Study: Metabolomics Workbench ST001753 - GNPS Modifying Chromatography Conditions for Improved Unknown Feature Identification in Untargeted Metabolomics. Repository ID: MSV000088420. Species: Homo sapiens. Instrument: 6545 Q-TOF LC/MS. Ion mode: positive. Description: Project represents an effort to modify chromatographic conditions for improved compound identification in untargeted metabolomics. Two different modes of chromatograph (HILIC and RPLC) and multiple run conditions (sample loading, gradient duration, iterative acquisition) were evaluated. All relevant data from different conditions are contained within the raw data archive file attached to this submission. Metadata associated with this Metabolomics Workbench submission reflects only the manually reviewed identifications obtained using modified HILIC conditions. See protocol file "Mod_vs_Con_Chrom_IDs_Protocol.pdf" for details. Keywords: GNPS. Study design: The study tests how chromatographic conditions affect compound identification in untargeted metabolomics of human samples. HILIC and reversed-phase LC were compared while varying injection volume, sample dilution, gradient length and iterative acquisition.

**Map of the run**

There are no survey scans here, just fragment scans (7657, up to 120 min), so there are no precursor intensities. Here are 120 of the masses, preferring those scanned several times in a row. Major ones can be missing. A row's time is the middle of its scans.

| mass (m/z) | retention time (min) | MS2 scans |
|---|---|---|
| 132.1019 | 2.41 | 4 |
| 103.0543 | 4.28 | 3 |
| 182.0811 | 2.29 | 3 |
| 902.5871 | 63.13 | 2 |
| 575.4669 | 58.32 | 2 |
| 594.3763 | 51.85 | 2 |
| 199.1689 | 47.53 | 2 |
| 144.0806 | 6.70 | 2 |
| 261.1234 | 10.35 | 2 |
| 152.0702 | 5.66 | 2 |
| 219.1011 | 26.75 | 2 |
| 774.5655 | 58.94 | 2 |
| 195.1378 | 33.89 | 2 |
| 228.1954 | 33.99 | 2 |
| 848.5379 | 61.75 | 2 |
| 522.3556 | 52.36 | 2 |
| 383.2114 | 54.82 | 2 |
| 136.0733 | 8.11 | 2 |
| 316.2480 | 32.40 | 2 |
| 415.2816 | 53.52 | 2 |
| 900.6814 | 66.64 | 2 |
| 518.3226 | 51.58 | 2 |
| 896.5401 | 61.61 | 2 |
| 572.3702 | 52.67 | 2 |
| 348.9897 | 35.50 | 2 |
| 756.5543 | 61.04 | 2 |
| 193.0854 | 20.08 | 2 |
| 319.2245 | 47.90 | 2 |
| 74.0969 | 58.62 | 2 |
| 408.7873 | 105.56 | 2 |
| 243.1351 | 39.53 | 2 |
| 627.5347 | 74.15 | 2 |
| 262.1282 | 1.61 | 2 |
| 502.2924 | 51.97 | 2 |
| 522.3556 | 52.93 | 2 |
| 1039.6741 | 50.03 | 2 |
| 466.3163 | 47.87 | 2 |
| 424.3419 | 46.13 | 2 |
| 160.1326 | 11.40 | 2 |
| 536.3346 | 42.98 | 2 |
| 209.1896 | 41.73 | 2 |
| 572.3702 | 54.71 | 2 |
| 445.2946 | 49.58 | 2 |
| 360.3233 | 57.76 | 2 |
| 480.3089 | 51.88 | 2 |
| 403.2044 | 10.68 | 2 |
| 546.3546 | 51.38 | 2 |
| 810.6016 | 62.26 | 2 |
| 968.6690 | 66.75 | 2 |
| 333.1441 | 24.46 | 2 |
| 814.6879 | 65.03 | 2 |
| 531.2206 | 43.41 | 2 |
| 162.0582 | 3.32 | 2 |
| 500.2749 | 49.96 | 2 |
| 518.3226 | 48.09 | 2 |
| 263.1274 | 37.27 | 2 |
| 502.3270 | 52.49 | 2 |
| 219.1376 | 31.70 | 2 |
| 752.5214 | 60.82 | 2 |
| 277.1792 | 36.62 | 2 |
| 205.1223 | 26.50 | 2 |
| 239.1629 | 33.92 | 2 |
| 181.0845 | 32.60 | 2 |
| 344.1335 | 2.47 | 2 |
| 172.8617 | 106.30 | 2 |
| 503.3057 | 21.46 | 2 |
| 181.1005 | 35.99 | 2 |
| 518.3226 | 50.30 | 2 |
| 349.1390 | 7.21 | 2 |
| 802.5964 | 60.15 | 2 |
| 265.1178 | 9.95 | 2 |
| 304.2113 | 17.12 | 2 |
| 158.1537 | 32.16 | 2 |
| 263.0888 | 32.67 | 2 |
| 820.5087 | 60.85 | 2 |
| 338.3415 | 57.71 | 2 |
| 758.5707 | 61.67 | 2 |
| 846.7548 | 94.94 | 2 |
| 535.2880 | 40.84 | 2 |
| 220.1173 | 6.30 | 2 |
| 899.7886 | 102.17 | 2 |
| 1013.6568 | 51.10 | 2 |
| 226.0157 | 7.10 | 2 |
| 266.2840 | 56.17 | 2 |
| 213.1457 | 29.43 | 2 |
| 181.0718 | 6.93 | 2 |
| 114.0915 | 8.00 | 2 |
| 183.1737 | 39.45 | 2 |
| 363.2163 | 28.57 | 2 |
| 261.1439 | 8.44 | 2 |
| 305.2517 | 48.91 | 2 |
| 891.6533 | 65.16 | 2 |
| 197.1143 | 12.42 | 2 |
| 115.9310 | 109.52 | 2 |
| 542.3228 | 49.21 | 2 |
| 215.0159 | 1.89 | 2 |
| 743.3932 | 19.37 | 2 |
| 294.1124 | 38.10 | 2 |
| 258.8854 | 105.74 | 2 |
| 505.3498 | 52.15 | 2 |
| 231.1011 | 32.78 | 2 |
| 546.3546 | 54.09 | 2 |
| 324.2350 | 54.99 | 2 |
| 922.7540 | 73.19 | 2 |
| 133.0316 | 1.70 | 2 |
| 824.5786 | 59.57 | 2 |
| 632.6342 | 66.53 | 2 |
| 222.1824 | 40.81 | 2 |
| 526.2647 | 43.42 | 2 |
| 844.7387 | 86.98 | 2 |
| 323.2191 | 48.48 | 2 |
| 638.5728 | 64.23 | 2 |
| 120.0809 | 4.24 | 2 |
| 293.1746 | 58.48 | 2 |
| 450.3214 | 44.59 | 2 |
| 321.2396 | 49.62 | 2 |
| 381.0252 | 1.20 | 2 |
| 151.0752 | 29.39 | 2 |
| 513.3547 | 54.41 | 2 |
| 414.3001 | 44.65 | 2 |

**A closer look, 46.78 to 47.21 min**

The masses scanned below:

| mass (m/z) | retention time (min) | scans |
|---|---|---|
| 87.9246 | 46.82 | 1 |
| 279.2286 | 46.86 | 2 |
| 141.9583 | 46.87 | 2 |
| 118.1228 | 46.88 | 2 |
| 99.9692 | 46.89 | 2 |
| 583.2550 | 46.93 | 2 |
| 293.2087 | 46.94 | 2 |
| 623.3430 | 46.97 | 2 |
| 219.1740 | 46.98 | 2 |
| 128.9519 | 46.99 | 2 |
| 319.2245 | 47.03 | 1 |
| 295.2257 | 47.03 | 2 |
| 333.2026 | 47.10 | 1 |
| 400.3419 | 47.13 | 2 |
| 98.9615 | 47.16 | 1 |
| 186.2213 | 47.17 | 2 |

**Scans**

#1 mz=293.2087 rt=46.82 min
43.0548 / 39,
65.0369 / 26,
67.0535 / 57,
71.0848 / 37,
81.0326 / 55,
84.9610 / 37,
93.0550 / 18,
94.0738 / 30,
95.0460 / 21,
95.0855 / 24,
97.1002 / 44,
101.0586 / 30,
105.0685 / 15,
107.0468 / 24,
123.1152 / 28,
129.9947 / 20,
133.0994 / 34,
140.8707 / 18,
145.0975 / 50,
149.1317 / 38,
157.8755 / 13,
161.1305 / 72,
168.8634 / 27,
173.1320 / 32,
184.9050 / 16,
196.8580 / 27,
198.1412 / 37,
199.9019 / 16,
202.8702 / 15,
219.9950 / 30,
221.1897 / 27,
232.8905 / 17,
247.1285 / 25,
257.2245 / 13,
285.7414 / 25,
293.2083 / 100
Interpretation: Fragments with one fitting formula: 173.1320 C13H17+, 149.1317 C11H17+, 97.1002 C7H13+, 95.0855 C7H11+, 93.0550 C3H9O3+, 71.0848 C5H11+, 67.0535 C5H7+, 43.0548 C3H7+. No formula scored well. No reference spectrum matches.

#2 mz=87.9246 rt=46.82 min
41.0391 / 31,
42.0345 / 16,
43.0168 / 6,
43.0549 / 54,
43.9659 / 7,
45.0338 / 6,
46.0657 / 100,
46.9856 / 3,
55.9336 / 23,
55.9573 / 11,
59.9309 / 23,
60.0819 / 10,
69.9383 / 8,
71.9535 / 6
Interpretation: No formula scored well. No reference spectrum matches.

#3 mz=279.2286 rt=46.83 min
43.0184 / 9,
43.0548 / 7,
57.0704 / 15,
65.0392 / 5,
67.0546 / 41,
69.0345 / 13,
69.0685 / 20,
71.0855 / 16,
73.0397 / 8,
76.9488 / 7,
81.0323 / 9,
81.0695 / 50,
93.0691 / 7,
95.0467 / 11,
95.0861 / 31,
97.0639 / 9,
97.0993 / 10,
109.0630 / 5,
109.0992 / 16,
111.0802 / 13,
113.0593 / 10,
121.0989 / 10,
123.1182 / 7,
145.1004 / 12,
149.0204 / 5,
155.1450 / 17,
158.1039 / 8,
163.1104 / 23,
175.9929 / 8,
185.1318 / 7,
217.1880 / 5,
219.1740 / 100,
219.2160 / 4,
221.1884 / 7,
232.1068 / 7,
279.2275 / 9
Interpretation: Fragments with one fitting formula: 73.0397 C2H5N2O+, 71.0855 C5H11+, 67.0546 C5H7+, 57.0704 C4H9+, 43.0548 C3H7+, 43.0184 C2H3O+. No formula scored well. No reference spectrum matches.

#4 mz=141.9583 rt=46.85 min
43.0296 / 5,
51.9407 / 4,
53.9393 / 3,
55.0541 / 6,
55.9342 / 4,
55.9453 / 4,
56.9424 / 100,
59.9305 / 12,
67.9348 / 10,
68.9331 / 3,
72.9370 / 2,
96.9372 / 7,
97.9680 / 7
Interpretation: Likely inorganic or metal-containing ion. Confidence 0.80.

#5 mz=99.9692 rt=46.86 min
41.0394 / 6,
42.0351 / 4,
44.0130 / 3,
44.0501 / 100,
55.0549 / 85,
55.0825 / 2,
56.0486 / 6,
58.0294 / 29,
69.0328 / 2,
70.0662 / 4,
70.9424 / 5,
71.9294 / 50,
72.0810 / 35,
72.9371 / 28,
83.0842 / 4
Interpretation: No formula scored well. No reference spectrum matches.

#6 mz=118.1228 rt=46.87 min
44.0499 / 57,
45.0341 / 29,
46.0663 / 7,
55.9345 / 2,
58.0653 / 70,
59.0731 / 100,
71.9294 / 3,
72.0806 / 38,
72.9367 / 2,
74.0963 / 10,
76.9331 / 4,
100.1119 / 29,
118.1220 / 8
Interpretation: [M+H]+ of C6H15NO, probably N,N-Diethylethanolamine, CCN(CC)CCO. Confidence 0.80.
Ranked candidates for C6H15NO [M+H]+:
  N,N-Diethylethanolamine, CCN(CC)CCO (80%)
  something else (20%)
Peaks:
  44.0499 C2H6N+ loss of C4H10O
  45.0341 C2H5O+ loss of C4H11N
  58.0653 C3H8N+ loss of C3H8O
  72.0806 C4H10N+ loss of C2H6O
  74.0963 C4H12N+ loss of C2H4O
  100.1119 C6H14N+ loss of H2O
  118.1220 C6H16NO+ precursor

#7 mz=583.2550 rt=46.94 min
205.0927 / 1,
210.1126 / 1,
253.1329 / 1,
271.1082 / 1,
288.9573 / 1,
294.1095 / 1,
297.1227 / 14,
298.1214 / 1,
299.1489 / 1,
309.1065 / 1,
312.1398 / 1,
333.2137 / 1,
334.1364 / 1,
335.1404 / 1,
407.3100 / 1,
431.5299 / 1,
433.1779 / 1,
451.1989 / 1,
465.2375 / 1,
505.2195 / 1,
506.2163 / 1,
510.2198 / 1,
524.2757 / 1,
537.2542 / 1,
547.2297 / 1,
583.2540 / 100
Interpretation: Ion formula probably C33H35N4O6+. Confidence 0.54.
Peaks:
  210.1126 C11H16NO3+
  253.1329 C16H17N2O+
  297.1227 C17H17N2O3+
  298.1214 C21H16NO+
  309.1065 C14H17N2O6+
  547.2297 C33H31N4O4+ loss of 2 H2O
  583.2540 C33H35N4O6+ precursor

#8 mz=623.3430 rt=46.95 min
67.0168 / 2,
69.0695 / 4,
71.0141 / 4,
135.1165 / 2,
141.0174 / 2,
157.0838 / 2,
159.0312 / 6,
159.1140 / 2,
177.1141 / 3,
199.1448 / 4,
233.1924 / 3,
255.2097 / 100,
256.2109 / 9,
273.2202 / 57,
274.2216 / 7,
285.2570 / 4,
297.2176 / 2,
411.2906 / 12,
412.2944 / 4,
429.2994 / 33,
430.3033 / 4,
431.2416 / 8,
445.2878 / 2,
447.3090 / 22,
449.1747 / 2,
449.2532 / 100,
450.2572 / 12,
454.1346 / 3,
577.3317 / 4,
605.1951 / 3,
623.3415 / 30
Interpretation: C33H51O11+; most likely C33H50O11 as [M+H]+. No structure assigned. Confidence 0.88.
Ranked candidates for C33H50O11 [M+H]+:
  CC1C2C(CC3C4CCC5CC(OC6OC(C(=O)O)C(O)C(O)C6O)CCC5(C)C4CCC32C)OC12CCC(C(=O)O)CO2 (in silico) (12%)
  something else (88%)
Peaks:
  69.0695 C5H9+
  255.2097 C19H27+
  273.2202 C19H29O+
  411.2906 C27H39O3+
  429.2994 C27H41O4+
  431.2416 C25H35O6+
  447.3090 C27H43O5+
  449.2532 C25H37O7+
  623.3415 C33H51O11+ precursor

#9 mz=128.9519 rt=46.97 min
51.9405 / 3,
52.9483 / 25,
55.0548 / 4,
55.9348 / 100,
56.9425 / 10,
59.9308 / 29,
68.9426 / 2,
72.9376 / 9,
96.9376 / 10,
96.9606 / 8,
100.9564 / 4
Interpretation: Likely inorganic or metal-containing ion. Confidence 0.80.

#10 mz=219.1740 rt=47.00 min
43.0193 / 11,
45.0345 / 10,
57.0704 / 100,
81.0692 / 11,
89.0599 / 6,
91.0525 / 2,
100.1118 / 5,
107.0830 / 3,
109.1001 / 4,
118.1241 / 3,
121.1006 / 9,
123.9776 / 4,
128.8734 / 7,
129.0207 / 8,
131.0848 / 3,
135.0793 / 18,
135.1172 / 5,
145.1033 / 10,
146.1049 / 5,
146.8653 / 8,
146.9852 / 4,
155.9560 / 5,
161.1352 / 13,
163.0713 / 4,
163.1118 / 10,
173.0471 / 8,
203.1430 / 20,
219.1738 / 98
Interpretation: Ion formula C15H23O+; adduct and structure open. Confidence 0.98.
Peaks:
  57.0704 C4H9+
  81.0692 C6H9+
  109.1001 C8H13+
  121.1006 C9H13+ loss of C6H10O
  135.0793 C9H11O+ loss of C6H12
  135.1172 C10H15+ loss of C5H8O
  163.1118 C11H15O+ loss of C4H8
  203.1430 C14H19O+ loss of CH4
  219.1738 C15H23O+ precursor

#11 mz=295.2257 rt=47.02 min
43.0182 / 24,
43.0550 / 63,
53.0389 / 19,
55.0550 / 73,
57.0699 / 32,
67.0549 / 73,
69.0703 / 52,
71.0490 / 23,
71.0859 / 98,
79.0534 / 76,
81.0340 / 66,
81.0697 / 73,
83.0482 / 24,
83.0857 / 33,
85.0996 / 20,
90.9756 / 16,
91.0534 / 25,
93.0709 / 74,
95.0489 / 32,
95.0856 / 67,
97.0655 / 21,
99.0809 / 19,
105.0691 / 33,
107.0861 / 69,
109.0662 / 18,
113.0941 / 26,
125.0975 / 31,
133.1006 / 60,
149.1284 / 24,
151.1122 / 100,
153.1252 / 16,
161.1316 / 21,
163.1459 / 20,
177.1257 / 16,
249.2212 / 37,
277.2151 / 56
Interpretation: Tentatively the lipid FA 18:3;O (C18H30O3, [M+H]+). Confidence 0.57.
Peaks:
  43.0182 C2H3O+
  43.0550 C3H7+
  53.0389 C4H5+
  55.0550 C4H7+
  57.0699 C4H9+
  67.0549 C5H7+
  69.0703 C5H9+
  71.0490 C4H7O+
  71.0859 C5H11+
  79.0534 C6H7+
  81.0340 C5H5O+
  81.0697 C6H9+
  83.0482 C5H7O+
  83.0857 C6H11+
  91.0534 C7H7+
  95.0489 C6H7O+
  95.0856 C7H11+
  97.0655 C6H9O+
  99.0809 C6H11O+
  105.0691 C8H9+
  107.0861 C8H11+
  133.1006 C10H13+
  151.1122 C10H15O+
  161.1316 C12H17+
  249.2212 C17H29O+ loss of CH2O2
  277.2151 C18H29O2+ loss of H2O

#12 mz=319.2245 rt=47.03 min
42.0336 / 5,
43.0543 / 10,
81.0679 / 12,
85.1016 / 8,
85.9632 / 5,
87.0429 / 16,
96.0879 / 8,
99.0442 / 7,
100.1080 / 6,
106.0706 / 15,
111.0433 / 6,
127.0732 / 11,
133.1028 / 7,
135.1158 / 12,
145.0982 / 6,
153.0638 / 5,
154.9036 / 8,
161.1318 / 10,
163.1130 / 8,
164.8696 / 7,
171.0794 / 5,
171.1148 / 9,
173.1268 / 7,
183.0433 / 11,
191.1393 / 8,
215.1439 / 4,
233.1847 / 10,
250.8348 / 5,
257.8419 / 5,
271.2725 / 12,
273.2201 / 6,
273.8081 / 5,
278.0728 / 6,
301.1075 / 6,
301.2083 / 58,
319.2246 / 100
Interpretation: Ion formula probably C20H31O3+. This scan alone may not settle the call.

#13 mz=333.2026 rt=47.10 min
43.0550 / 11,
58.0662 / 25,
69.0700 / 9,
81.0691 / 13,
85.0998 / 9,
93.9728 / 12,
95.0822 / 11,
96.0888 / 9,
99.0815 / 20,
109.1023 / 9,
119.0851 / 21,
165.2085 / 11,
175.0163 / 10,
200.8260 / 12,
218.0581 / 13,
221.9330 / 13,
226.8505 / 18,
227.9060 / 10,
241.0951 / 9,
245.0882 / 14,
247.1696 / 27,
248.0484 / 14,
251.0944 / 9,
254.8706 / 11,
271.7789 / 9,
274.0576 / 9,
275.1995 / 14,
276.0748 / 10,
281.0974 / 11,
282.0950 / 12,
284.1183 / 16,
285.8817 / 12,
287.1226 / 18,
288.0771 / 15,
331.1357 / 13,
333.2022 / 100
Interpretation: Ion formula probably C18H30NaO4+. This spectrum alone may not be enough to confirm it. Much of the strong signal is not assigned to this ion.

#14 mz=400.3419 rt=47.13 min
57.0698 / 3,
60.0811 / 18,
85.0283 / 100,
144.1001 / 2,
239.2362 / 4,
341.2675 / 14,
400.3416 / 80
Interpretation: Ion formula C23H46NO4+; adduct and structure open. Confidence 1.00. Likely class: Fatty Acyls.
Peaks:
  60.0811 C3H10N+
  85.0283 C4H5O2+
  239.2362 C16H31O+
  341.2675 C20H37O4+ loss of C3H9N
  400.3416 C23H46NO4+ precursor

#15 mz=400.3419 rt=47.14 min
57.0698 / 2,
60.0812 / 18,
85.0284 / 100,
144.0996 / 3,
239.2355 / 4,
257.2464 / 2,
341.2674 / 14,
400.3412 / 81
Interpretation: Ion formula C23H46NO4+; adduct and structure open. Confidence 1.00. Likely class: Fatty Acyls.
Peaks:
  60.0812 C3H10N+
  85.0284 C4H5O2+
  341.2674 C20H37O4+ loss of C3H9N
  400.3412 C23H46NO4+ precursor

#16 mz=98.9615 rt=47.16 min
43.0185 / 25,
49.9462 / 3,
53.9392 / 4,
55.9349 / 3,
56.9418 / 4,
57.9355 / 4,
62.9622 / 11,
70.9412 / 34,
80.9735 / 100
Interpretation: Likely inorganic or metal-containing ion. Confidence 0.80.

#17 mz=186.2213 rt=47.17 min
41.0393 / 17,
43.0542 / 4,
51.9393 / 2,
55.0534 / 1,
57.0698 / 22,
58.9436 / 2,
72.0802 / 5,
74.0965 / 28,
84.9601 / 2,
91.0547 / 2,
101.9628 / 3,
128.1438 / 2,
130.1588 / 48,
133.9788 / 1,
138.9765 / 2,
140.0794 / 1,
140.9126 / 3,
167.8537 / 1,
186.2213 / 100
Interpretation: Ion formula C12H28N+; adduct and structure open. Confidence 1.00.
Peaks:
  41.0393 C3H5+
  43.0542 C3H7+
  57.0698 C4H9+
  72.0802 C4H10N+
  74.0965 C4H12N+
  128.1438 C8H18N+ loss of C4H10
  130.1588 C8H20N+ loss of C4H8
  186.2213 C12H28N+ precursor

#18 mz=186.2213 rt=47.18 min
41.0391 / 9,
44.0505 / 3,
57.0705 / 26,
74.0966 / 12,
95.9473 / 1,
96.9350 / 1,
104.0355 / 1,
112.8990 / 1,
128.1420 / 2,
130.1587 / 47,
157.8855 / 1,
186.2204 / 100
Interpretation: Ion formula C12H28N+; adduct and structure open. Confidence 1.00.
Peaks:
  41.0391 C3H5+
  57.0705 C4H9+
  74.0966 C4H12N+
  130.1587 C8H20N+ loss of C4H8
  186.2204 C12H28N+ precursor

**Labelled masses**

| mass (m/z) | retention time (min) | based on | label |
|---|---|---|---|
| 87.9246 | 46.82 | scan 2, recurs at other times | unknown (perhaps background, or a peak's tail) |
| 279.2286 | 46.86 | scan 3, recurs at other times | unknown (perhaps background, or a peak's tail) |
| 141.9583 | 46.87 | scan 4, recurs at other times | probably an inorganic or metal-containing ion (perhaps background, or a peak's tail) |
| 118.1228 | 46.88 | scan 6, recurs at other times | likely N,N-Diethylethanolamine, C6H15NO [M+H]+, usually a lab contaminant (perhaps background, or a peak's tail) |
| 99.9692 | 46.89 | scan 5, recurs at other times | unknown (perhaps background, or a peak's tail) |
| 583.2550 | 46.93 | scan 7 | tentatively C33H35N4O6+ |
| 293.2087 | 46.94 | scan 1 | unknown |
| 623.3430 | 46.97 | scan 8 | probably C33H50O11 [M+H]+ |
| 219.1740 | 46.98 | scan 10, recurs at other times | C15H23O+ (perhaps background, or a peak's tail) |
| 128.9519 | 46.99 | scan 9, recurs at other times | probably an inorganic or metal-containing ion (perhaps background, or a peak's tail) |
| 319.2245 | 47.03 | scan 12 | tentatively C20H31O3+ |
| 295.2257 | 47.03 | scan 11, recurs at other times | tentatively FA 18:3;O, C18H30O3 [M+H]+ (perhaps background, or a peak's tail) |
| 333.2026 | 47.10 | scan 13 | tentatively C18H30NaO4+ (the spectrum may be mixed) |
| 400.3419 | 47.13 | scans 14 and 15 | C23H46NO4+ |
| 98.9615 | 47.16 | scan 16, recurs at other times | probably an inorganic or metal-containing ion (perhaps background, or a peak's tail) |
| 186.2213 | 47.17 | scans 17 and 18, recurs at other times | C12H28N+ (perhaps background, or a peak's tail) |